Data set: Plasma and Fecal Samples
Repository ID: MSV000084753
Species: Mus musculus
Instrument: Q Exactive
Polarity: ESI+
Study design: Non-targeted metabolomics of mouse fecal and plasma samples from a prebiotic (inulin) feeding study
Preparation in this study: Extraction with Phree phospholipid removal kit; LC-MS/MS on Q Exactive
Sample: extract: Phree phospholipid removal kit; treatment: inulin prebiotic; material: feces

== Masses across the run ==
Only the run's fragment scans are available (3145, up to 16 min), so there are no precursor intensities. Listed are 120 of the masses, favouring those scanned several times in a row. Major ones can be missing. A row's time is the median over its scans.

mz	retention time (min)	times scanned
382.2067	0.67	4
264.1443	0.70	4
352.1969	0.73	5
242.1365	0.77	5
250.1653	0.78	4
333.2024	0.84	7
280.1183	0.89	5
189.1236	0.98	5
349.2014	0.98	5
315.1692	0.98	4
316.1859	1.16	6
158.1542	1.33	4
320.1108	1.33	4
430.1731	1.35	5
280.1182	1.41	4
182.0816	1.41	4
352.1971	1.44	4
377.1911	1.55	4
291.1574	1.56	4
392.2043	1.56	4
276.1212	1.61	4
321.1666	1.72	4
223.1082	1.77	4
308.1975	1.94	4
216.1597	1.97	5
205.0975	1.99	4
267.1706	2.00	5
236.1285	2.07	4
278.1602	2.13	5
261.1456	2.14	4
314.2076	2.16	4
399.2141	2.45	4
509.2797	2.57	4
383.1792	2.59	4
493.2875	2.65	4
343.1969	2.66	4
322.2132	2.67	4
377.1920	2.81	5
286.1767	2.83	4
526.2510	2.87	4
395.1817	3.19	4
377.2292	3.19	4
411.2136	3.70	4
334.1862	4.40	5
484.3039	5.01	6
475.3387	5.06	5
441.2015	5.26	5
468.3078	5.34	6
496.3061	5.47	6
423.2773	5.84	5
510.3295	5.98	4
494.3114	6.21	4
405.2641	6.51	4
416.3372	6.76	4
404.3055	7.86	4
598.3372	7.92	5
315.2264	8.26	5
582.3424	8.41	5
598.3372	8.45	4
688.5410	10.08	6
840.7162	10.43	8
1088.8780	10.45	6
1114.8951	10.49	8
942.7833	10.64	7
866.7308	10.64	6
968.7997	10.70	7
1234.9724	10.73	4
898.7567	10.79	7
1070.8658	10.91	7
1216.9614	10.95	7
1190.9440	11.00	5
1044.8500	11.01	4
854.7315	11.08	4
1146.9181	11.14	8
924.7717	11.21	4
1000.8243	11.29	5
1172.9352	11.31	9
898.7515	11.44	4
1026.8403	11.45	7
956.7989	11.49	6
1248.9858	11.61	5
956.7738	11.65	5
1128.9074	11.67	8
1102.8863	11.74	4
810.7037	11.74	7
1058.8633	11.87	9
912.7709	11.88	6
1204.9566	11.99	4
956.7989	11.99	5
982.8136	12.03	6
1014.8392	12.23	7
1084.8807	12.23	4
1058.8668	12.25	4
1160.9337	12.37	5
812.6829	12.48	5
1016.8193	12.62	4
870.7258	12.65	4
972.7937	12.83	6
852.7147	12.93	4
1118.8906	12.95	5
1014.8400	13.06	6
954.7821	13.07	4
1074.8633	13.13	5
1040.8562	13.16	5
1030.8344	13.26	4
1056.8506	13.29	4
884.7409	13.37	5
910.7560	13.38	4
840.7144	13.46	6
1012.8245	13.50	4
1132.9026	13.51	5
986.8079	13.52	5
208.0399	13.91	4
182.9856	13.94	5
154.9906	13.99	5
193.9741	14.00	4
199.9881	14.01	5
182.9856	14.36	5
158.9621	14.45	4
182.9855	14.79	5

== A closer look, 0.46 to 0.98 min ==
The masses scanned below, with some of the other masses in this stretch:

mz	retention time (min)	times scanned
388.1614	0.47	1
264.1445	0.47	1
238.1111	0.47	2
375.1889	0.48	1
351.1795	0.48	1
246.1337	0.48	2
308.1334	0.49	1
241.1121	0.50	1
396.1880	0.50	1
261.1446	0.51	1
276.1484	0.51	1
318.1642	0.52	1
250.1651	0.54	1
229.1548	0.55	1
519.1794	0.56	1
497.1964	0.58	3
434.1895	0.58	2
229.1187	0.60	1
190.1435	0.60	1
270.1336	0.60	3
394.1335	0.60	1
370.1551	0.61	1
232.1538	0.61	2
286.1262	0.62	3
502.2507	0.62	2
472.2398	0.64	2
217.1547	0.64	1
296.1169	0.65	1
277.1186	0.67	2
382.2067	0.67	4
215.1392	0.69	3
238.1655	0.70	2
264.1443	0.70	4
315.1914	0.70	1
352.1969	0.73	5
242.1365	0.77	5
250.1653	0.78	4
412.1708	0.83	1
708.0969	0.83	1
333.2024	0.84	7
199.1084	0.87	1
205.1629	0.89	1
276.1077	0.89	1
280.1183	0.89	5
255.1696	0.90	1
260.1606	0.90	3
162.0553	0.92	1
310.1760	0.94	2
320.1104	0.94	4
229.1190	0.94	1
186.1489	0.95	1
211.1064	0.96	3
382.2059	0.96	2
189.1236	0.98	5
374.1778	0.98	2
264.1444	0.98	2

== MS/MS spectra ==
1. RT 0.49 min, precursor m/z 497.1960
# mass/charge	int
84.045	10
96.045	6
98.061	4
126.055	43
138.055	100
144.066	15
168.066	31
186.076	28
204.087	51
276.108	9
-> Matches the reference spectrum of (NAG)(NAM)-None. Formula C19H32N2O13, ion [M+H]+, structure CC(=O)NC1C(OC2C(CO)OC(O)C(NC(C)=O)C2OC(C)C(=O)O)OC(CO)C(O)C1O. Stereochemistry is not determined.
Assigned peaks:
  276.108 C11H18NO7+ (piece *C1C(CO)OC(O)C(NC(C)=O)C1OC(C)C(=O)O)
  204.087 C8H14NO5+ HexNAc oxonium
  186.076 C8H12NO4+
  168.066 C8H10NO3+
  144.066 C6H10NO3+
  138.055 C7H8NO2+
  126.055 C6H8NO2+
  98.061 C5H8NO+
  84.045 C4H6NO+

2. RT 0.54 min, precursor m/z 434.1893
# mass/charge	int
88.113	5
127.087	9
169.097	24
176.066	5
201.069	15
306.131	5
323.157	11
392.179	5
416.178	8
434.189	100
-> C17H32N5O4S2+; most likely C17H31N5O4S2 as [M+H]+. No structure assigned. Confidence 0.84. Likely class: Carboxylic acids and derivatives.
Assigned peaks:
  434.189 precursor
  416.178 C17H30N5O3S2+ (H2O lost)
  392.179 C15H30N5O3S2+ (C2H2O lost)
  323.157 C12H27N4O2S2+
  306.131 C12H24N3O2S2+
  169.097 C8H13N2O2+
  127.087 C6H11N2O+
  88.113 C5H14N+

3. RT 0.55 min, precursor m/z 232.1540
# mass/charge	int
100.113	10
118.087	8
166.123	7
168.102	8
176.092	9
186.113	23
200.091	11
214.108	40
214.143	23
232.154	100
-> Tentative composition C11H22NO4+. Confidence 0.59.
Assigned peaks:
  232.154 precursor
  214.143 C11H20NO3+ (H2O lost)
  186.113 C9H16NO3+ (C2H6O lost)
  176.092 C7H14NO4+ (C4H8 lost)
  168.102 C9H14NO2+
  166.123 C10H16NO+
  118.087 C5H12NO2+
  100.113 C6H14N+

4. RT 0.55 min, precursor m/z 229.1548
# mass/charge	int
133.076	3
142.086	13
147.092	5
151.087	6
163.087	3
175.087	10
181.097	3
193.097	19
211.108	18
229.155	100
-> Composition C11H21N2O3+; not identified further.

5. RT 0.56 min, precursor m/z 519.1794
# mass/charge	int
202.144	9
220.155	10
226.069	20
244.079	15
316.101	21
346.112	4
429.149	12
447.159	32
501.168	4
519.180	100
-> Appears at about the same time as scan 1, and together they fit one molecule, C19H32N2O13, as [M+H]+ there and [M+Na]+ here. Likely (NAG)(NAM)-None, CC(=O)NC1C(OC2C(CO)OC(O)C(NC(C)=O)C2OC(C)C(=O)O)OC(CO)C(O)C1O (C19H32N2O13, [M+Na]+). Confidence 0.74. Likely class: Organooxygen compounds.
Possible structures for C19H32N2O13 [M+Na]+ (probability):
  (NAG)(NAM)-None, CC(=O)NC1C(OC2C(CO)OC(O)C(NC(C)=O)C2OC(C)C(=O)O)OC(CO)C(O)C1O, p=0.74
  CC(=O)NC(C=O)C(OC(C)C(=O)O)C(OC1OC(CO)C(O)C(O)C1NC(C)=O)C(O)CO, p=0.10
  beta-MurNAc-(1->4)-GlcpNAc, CC(=O)NC1C(O)OC(CO)C(OC2OC(CO)C(O)C(OC(C)C(=O)O)C2NC(C)=O)C1O, p=0.03
  none of these, p=0.13
Assigned peaks:
  519.180 precursor
  501.168 C19H30N2NaO12+ (H2O lost)
  447.159 C16H28N2NaO11+ (C3H4O2 lost)
  429.149 C16H26N2NaO10+ (C3H6O3 lost)
  346.112 C12H21NNaO9+
  316.101 C11H19NNaO8+
  244.079 C8H15NNaO6+
  226.069 C8H13NNaO5+
  220.155 C10H22NO4+
  202.144 C10H20NO3+

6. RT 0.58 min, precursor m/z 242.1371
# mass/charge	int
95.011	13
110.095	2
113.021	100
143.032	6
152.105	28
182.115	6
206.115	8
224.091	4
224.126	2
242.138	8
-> C10H21NNaO4+; most likely C10H21NO4 as [M+Na]+. No structure assigned. Confidence 0.87.
Assigned peaks:
  242.138 precursor
  182.115 C8H17NNaO2+ (C2H4O2 lost)
  152.105 C7H15NNaO+ (C3H6O3 lost)
  143.032 C4H8NaO4+ (C6H13N lost)
  113.021 C3H6NaO3+
  95.011 C3H4NaO2+

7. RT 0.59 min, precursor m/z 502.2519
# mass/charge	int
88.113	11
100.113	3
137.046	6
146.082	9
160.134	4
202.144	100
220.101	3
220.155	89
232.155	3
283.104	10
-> Low-mass fragments fit 146.082 C6H12NO3+, 88.113 C5H14N+.

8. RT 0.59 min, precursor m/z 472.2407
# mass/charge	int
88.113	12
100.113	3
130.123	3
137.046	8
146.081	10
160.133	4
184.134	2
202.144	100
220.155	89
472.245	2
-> Ranked ion formulas (unconfirmed): C19H38NO12+ 0.24; C20H34N5O8+ 0.20. Low-mass fragments fit 146.081 C6H12NO3+, 137.046 C5H5N4O+, 88.113 C5H14N+.

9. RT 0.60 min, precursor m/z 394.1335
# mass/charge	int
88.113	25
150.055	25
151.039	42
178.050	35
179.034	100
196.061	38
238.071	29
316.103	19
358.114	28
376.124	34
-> Tentatively CC(=O)NC1C(O)CC(O)(C(=O)O)OC1C(OC(C)=O)C(O)COC(C)=O or a related isomer (C15H23NO11, [M+H]+). Confidence 0.51.
Possible structures for C15H23NO11 [M+H]+ (probability):
  CC(=O)NC1C(O)CC(O)(C(=O)O)OC1C(OC(C)=O)C(O)COC(C)=O, p=0.32
  CC(=O)NC1C(O)CC(O)(C(=O)O)OC1C(O)C(COC(C)=O)OC(C)=O, p=0.14
  CC(=O)NC(C(O)CC(=O)C(=O)O)C(O)C(OC(C)=O)C(O)COC(C)=O, p=0.06
  CC(=O)NC(C(O)CC(=O)C(=O)O)C(O)C(O)C(COC(C)=O)OC(C)=O, p=0.04
  none of these, p=0.44
Assigned peaks:
  376.124 C15H22NO10+ (H2O lost)
  358.114 C15H20NO9+ (2 H2O lost)
  316.103 C13H18NO8+ (C2H6O3 lost)
  196.061 C9H10NO4+
  179.034 C9H7O4+
  178.050 C9H8NO3+
  151.039 C8H7O3+
  150.055 C8H8NO2+
  88.113 C5H14N+

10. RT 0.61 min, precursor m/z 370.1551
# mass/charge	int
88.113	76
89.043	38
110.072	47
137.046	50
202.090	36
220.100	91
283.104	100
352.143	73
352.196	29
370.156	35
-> Low-mass fragments fit 137.046 C5H5N4O+, 88.113 C5H14N+.

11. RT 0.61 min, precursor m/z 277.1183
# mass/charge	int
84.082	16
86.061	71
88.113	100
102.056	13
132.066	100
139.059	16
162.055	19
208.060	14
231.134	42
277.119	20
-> Tentative composition C14H17N2O4+. Confidence 0.53.
Assigned peaks:
  277.119 precursor
  208.060 C10H10NO4+ (C4H7N lost)
  162.055 C9H8NO2+
  132.066 C5H10NO3+
  102.056 C4H8NO2+
  86.061 C4H8NO+
  84.082 C5H10N+

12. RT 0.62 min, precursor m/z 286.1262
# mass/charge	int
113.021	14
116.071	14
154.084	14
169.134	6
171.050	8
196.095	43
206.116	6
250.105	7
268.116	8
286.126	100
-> C11H21NNaO6+; most likely C11H21NO6 as [M+Na]+. No structure assigned. Confidence 0.82.
Assigned peaks:
  286.126 precursor
  268.116 C11H19NNaO5+ (H2O lost)
  206.116 C10H17NNaO2+ (CH4O4 lost)
  196.095 C8H15NNaO3+ (C3H6O3 lost)
  154.084 C6H13NNaO2+
  116.071 C5H10NO2+
  113.021 C3H6NaO3+

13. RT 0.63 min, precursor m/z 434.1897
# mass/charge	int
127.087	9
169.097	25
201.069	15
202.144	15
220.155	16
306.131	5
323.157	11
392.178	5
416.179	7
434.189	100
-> C17H32N5O4S2+; most likely C17H31N5O4S2 as [M+H]+. No structure assigned. A better scan would help confirm this. Confidence 0.81.
Assigned peaks:
  434.189 precursor
  416.179 C17H30N5O3S2+ (H2O lost)
  392.178 C15H30N5O3S2+ (C2H2O lost)
  323.157 C12H27N4O2S2+
  306.131 C12H24N3O2S2+
  220.155 C10H22NO4+
  202.144 C10H20NO3+
  169.097 C8H13N2O2+
  127.087 C6H11N2O+

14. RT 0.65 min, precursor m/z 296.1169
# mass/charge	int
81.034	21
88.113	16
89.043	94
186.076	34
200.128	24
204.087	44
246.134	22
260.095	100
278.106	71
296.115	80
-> Ranked ion formulas (unconfirmed): C11H22NO6S+ 0.29. Losses from the precursor: H2O to 278.106, 2 H2O to 260.095. Low-mass fragments fit 88.113 C5H14N+, 81.034 C5H5O+.

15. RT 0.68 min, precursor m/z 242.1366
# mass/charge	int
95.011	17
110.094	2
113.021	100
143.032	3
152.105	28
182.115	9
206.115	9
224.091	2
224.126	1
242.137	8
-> C10H21NNaO4+; most likely C10H21NO4 as [M+Na]+. No structure assigned. Confidence 0.87.
Assigned peaks:
  242.137 precursor
  182.115 C8H17NNaO2+ (C2H4O2 lost)
  152.105 C7H15NNaO+ (C3H6O3 lost)
  113.021 C3H6NaO3+
  95.011 C3H4NaO2+

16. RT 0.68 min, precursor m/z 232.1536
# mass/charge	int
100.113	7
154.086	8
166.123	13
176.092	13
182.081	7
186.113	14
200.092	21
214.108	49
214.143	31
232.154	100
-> Tentative composition C11H22NO4+. A better scan would help confirm this. Confidence 0.86.
Assigned peaks:
  232.154 precursor
  214.143 C11H20NO3+ (H2O lost)
  186.113 C9H16NO3+ (C2H6O lost)
  176.092 C7H14NO4+ (C4H8 lost)
  166.123 C10H16NO+
  154.086 C8H12NO2+
  100.113 C6H14N+

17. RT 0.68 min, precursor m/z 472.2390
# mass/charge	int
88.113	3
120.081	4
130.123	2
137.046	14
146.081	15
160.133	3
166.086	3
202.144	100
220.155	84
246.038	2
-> Ranked ion formulas (unconfirmed): C19H38NO12+ 0.81. If right, neutral C19H34O12, [M+NH4]+. Assuming C19H38NO12+: assigned ions: 220.155 C10H22NO4+, 202.144 C10H20NO3+.

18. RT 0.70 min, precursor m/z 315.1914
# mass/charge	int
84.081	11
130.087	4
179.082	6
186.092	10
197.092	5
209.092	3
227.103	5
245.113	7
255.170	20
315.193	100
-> Tentative composition C15H27N2O5+. This ion alone may not settle the call. Confidence 0.72.
Assigned peaks:
  315.193 precursor
  255.170 C13H23N2O3+ (C2H4O2 lost)
  245.113 C10H17N2O5+ (C5H10 lost)
  227.103 C10H15N2O4+ (C5H12O lost)
  197.092 C9H13N2O3+
  186.092 C12H12NO+
  130.087 C6H12NO2+
  84.081 C5H10N+

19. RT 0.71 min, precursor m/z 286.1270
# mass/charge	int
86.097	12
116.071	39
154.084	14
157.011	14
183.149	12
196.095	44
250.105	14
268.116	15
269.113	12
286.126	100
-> C11H21NNaO6+; most likely C11H21NO6 as [M+Na]+. No structure assigned. Confidence 0.80.
Assigned peaks:
  286.126 precursor
  268.116 C11H19NNaO5+ (H2O lost)
  196.095 C8H15NNaO3+ (C3H6O3 lost)
  157.011 C4H6NaO5+
  154.084 C6H13NNaO2+
  116.071 C5H10NO2+
  86.097 C5H12N+

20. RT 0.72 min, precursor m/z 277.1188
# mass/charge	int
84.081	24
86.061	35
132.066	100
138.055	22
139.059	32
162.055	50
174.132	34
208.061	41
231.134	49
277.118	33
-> Tentative composition C14H17N2O4+. Confidence 0.53.
Assigned peaks:
  277.118 precursor
  208.061 C10H10NO4+ (C4H7N lost)
  162.055 C9H8NO2+
  138.055 C7H8NO2+
  132.066 C5H10NO3+
  86.061 C4H8NO+
  84.081 C5H10N+

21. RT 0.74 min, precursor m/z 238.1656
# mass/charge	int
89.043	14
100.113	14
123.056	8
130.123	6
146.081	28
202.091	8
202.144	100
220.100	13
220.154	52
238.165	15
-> Tentative composition C10H24NO5+. This ion alone may not settle the call. Confidence 0.83.
Assigned peaks:
  238.165 precursor
  220.154 C10H22NO4+ (H2O lost)
  202.144 C10H20NO3+ (2 H2O lost)
  130.123 C7H16NO+
  100.113 C6H14N+

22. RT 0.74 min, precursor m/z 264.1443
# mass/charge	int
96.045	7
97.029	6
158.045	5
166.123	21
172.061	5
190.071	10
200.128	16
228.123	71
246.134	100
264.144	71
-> Comes out with scan 12, and the two masses fit one molecule, C11H21NO6, as [M+Na]+ there and [M+H]+ here. Tentatively 3,4,5,6-tetrahydroxy-N-(3-methylbutyl)oxane-2-carboxamide, CC(C)CCNC(=O)C1OC(O)C(O)C(O)C1O or a related isomer (C11H21NO6, [M+H]+). Confidence 0.58.
Assigned peaks:
  264.144 precursor
  246.134 C11H20NO5+ (H2O lost)
  228.123 C11H18NO4+ (2 H2O lost)
  200.128 C10H18NO3+ (CH2O2 + H2O lost)
  190.071 C7H12NO5+ (C4H10O lost)
  166.123 C10H16NO+
  97.029 C5H5O2+
  96.045 C5H6NO+

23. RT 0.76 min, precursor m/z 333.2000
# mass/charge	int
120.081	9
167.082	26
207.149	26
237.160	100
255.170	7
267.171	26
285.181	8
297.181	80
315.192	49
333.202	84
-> Low-mass fragments fit 120.081 C8H10N+.

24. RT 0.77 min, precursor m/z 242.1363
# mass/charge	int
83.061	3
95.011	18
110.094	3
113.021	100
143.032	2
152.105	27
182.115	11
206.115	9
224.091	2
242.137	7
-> C10H21NNaO4+; most likely C10H21NO4 as [M+Na]+. No structure assigned. Confidence 0.87.
Assigned peaks:
  242.137 precursor
  182.115 C8H17NNaO2+ (C2H4O2 lost)
  152.105 C7H15NNaO+ (C3H6O3 lost)
  113.021 C3H6NaO3+
  95.011 C3H4NaO2+

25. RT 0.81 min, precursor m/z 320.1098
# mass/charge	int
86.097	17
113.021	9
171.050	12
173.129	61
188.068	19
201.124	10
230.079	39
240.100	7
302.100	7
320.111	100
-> Composition C14H19NNaO6+; not identified further. Confidence 0.97. Likely class: Carboxylic acids and derivatives.
Assigned peaks:
  320.111 precursor
  302.100 C14H17NNaO5+ (H2O lost)
  240.100 C13H15NNaO2+ (CH4O4 lost)
  230.079 C11H13NNaO3+ (C3H6O3 lost)
  188.068 C9H11NNaO2+
  113.021 C3H6NaO3+
  86.097 C5H12N+

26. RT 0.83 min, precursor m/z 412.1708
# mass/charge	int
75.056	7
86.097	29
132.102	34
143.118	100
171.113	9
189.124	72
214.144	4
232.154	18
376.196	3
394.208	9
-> Ranked ion formulas (unconfirmed): C18H26N3O8+ 0.21. Low-mass fragments fit 132.102 C6H14NO2+, 86.097 C5H12N+, 75.056 C2H7N2O+.

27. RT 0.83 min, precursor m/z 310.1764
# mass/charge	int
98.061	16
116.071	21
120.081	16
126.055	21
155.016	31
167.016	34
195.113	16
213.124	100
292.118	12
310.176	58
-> Tentatively Pro-Pro-Pro, O=C(O)C1CCCN1C(=O)C1CCCN1C(=O)C1CCCN1 or a related isomer (C15H23N3O4, [M+H]+). A better scan would help confirm this. Confidence 0.58.
Assigned peaks:
  310.176 precursor
  213.124 C10H17N2O3+ (C5H7NO lost)
  195.113 C10H15N2O2+
  126.055 C6H8NO2+
  120.081 C8H10N+
  116.071 C5H10NO2+
  98.061 C5H8NO+

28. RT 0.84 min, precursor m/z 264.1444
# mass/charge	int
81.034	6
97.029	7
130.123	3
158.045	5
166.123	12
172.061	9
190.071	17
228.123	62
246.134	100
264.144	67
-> This mass peaks at the same time as that of scan 12, and the two masses fit one molecule, C11H21NO6, as [M+Na]+ there and [M+H]+ here. Tentatively 3,4,5,6-tetrahydroxy-N-(3-methylbutyl)oxane-2-carboxamide, CC(C)CCNC(=O)C1OC(O)C(O)C(O)C1O or a related isomer (C11H21NO6, [M+H]+). Confidence 0.58. Likely class: Organooxygen compounds.
Assigned peaks:
  264.144 precursor
  246.134 C11H20NO5+ (H2O lost)
  228.123 C11H18NO4+ (2 H2O lost)
  190.071 C7H12NO5+ (C4H10O lost)
  166.123 C10H16NO+
  97.029 C5H5O2+
  81.034 C5H5O+

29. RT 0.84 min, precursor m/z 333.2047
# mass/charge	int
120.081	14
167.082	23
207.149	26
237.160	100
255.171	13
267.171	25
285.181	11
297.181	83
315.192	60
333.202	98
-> C15H29N2O6+; most likely C15H28N2O6 as [M+H]+. No structure assigned. Confidence 0.70.
Assigned peaks:
  333.202 precursor
  315.192 C15H27N2O5+ (H2O lost)
  297.181 C15H25N2O4+ (2 H2O lost)
  285.181 C14H25N2O4+ (CH4O2 lost)
  267.171 C14H23N2O3+
  255.171 C13H23N2O3+ (C2H6O3 lost)
  237.160 C13H21N2O2+
  207.149 C12H19N2O+
  167.082 C8H11N2O2+
  120.081 C8H10N+

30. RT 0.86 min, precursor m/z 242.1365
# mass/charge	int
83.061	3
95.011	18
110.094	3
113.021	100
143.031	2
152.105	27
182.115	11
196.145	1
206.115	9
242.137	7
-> C10H21NNaO4+; most likely C10H21NO4 as [M+Na]+. No structure assigned. Confidence 0.87.
Assigned peaks:
  242.137 precursor
  182.115 C8H17NNaO2+ (C2H4O2 lost)
  152.105 C7H15NNaO+ (C3H6O3 lost)
  113.021 C3H6NaO3+
  95.011 C3H4NaO2+

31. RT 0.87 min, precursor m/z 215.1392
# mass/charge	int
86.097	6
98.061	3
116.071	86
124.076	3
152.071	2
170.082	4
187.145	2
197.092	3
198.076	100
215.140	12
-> C10H19N2O3+; most likely C10H18N2O3 as [M+H]+. No structure assigned. Some main peaks are unassigned, so the spectrum may be mixed.

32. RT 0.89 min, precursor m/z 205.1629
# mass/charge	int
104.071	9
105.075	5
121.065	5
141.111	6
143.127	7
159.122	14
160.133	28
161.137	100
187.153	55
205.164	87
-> Composition C10H22NO3+; not identified further. What was isolated is the M+1 isotope of that ion.

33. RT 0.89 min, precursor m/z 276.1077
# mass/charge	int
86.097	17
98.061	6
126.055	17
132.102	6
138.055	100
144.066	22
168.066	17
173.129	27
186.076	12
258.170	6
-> Likely N-Acetylmuramic Acid, CC(=O)NC1C(O)OC(CO)C(O)C1OC(C)C(=O)O (C11H19NO8, [M+H-H2O]+). Confidence 0.74. Likely class: Organooxygen compounds.
Possible structures (probability):
  N-Acetylmuramic Acid, CC(=O)NC1C(O)OC(CO)C(O)C1OC(C)C(=O)O as [M+H-H2O]+, p=0.74
  CC(O)=NC1C2OCC(O2)C(O)C1OC(C)C(=O)O as [M+H]+, p=0.13
  none of these, p=0.13
Assigned peaks:
  186.076 C8H12NO4+ (C3H6O3 lost)
  168.066 C8H10NO3+
  144.066 C6H10NO3+
  138.055 C7H8NO2+
  132.102 C6H14NO2+
  126.055 C6H8NO2+
  98.061 C5H8NO+
  86.097 C5H12N+

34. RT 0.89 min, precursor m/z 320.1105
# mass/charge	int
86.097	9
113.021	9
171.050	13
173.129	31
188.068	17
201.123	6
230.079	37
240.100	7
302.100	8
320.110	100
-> Tentatively O=C(O)C(Cc1ccccc1)NCC(=O)C(O)C(O)CO (C14H19NO6, [M+Na]+). Confidence 0.70. Likely class: Carboxylic acids and derivatives.
Possible structures for C14H19NO6 [M+Na]+ (probability):
  O=C(O)C(Cc1ccccc1)NCC(=O)C(O)C(O)CO, p=0.70
  O=C(O)C(Cc1ccccc1)NC1OC(CO)C(O)C1O, p=0.03
  O=C(O)C(Cc1ccccc1)NCC1(O)OCC(O)C1O, p=0.03
  none of these, p=0.24
Assigned peaks:
  320.110 precursor
  302.100 C14H17NNaO5+ (H2O lost)
  240.100 C13H15NNaO2+ (CH4O4 lost)
  230.079 C11H13NNaO3+ (C3H6O3 lost)
  188.068 C9H11NNaO2+
  113.021 C3H6NaO3+
  86.097 C5H12N+

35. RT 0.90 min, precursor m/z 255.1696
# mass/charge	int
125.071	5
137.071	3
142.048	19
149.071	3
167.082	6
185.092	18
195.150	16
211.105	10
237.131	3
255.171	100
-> Tentative composition C13H23N2O3+. A better scan would help confirm this. Confidence 0.55.
Assigned peaks:
  255.171 precursor
  195.150 C11H19N2O+ (C2H4O2 lost)
  185.092 C8H13N2O3+ (C5H10 lost)
  167.082 C8H11N2O2+ (C5H12O lost)
  137.071 C7H9N2O+
  125.071 C6H9N2O+

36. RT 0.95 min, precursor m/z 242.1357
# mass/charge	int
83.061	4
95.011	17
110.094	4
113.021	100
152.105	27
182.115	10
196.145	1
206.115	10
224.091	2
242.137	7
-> Tentative composition C10H21NNaO4+. Confidence 0.86.
Assigned peaks:
  242.137 precursor
  182.115 C8H17NNaO2+ (C2H4O2 lost)
  152.105 C7H15NNaO+ (C3H6O3 lost)
  113.021 C3H6NaO3+
  95.011 C3H4NaO2+

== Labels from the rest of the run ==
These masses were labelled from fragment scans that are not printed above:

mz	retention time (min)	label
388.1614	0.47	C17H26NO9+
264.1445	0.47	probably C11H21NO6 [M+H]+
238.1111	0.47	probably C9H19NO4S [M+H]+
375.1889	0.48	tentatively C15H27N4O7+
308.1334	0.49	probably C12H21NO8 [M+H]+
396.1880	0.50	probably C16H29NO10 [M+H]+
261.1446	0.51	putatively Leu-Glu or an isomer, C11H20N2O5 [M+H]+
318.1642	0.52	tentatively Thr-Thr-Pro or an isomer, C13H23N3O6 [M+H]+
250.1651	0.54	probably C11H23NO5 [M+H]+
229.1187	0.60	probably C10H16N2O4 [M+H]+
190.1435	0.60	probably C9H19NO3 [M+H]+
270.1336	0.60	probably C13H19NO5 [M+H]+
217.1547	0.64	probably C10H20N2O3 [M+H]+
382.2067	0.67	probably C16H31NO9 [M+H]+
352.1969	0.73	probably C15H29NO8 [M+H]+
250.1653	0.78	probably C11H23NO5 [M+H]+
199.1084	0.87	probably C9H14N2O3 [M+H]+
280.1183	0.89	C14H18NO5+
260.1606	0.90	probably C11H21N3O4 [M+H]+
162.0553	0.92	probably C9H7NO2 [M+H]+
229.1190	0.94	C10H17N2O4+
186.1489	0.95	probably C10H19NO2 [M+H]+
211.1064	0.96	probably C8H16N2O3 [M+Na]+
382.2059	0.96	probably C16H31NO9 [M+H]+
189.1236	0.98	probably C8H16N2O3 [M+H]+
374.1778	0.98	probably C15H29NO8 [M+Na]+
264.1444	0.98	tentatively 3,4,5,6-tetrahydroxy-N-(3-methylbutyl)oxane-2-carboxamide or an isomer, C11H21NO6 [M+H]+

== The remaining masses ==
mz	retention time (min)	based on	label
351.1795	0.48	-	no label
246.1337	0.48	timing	probably [M+H-H2O]+ of the molecule that gives 264.1445 (C11H21NO6)
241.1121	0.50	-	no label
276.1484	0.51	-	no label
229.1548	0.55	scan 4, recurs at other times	probably C11H21N2O3+ (perhaps background, or a peak's tail)
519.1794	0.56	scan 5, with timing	probably [M+Na]+ of the molecule that gives 497.1964 (putatively (NAG)(NAM)-None)
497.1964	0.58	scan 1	putatively (NAG)(NAM)-None, C19H32N2O13 [M+H]+
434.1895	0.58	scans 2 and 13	probably C17H31N5O4S2 [M+H]+
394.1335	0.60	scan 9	tentatively CC(=O)NC1C(O)CC(O)(C(=O)O)OC1C(OC(C)=O)C(O)COC(C)=O or an isomer, C15H23NO11 [M+H]+
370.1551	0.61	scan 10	no label
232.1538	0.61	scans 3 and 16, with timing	probably [M+H-H2O]+ of the molecule that gives 250.1651 (C11H23NO5)
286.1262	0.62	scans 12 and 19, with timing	probably [M+Na]+ of the molecule that gives 264.1443 (C11H21NO6)
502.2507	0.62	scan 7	no label
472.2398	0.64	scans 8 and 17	no label
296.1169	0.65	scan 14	no label
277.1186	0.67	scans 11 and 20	tentatively C14H17N2O4+
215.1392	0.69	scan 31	probably C10H18N2O3 [M+H]+ (the spectrum may be mixed)
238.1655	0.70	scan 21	tentatively C10H24NO5+
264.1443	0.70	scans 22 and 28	tentatively 3,4,5,6-tetrahydroxy-N-(3-methylbutyl)oxane-2-carboxamide or an isomer, C11H21NO6 [M+H]+
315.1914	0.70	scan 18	tentatively C15H27N2O5+
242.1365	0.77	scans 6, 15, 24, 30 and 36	probably C10H21NO4 [M+Na]+
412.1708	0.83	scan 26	no label
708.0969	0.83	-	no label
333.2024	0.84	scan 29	probably C15H28N2O6 [M+H]+
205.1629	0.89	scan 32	perhaps an isotope peak of C10H22NO3+
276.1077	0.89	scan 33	likely N-Acetylmuramic Acid, C11H19NO8 [M+H-H2O]+
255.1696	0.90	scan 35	tentatively C13H23N2O3+
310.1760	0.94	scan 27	tentatively Pro-Pro-Pro or an isomer, C15H23N3O4 [M+H]+
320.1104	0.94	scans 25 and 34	tentatively O=C(O)C(Cc1ccccc1)NCC(=O)C(O)C(O)CO, C14H19NO6 [M+Na]+

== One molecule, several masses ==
- At 0.47 min, 2 masses probably come from one molecule, C11H21NO6: 264.1445 [M+H]+ and 246.1337 [M+H-H2O]+.
- At 0.54 min, 2 masses probably come from one molecule, C11H23NO5: 250.1651 [M+H]+ and 232.1538 [M+H-H2O]+.
- At 0.58 min, 2 masses probably come from one molecule, putatively (NAG)(NAM)-None (C19H32N2O13): 497.1964 [M+H]+ and 519.1794 [M+Na]+.
- At 0.70 min, 2 masses probably come from one molecule, tentatively 3,4,5,6-tetrahydroxy-N-(3-methylbutyl)oxane-2-carboxamide or an isomer (C11H21NO6): 264.1443 [M+H]+ and 286.1262 [M+Na]+.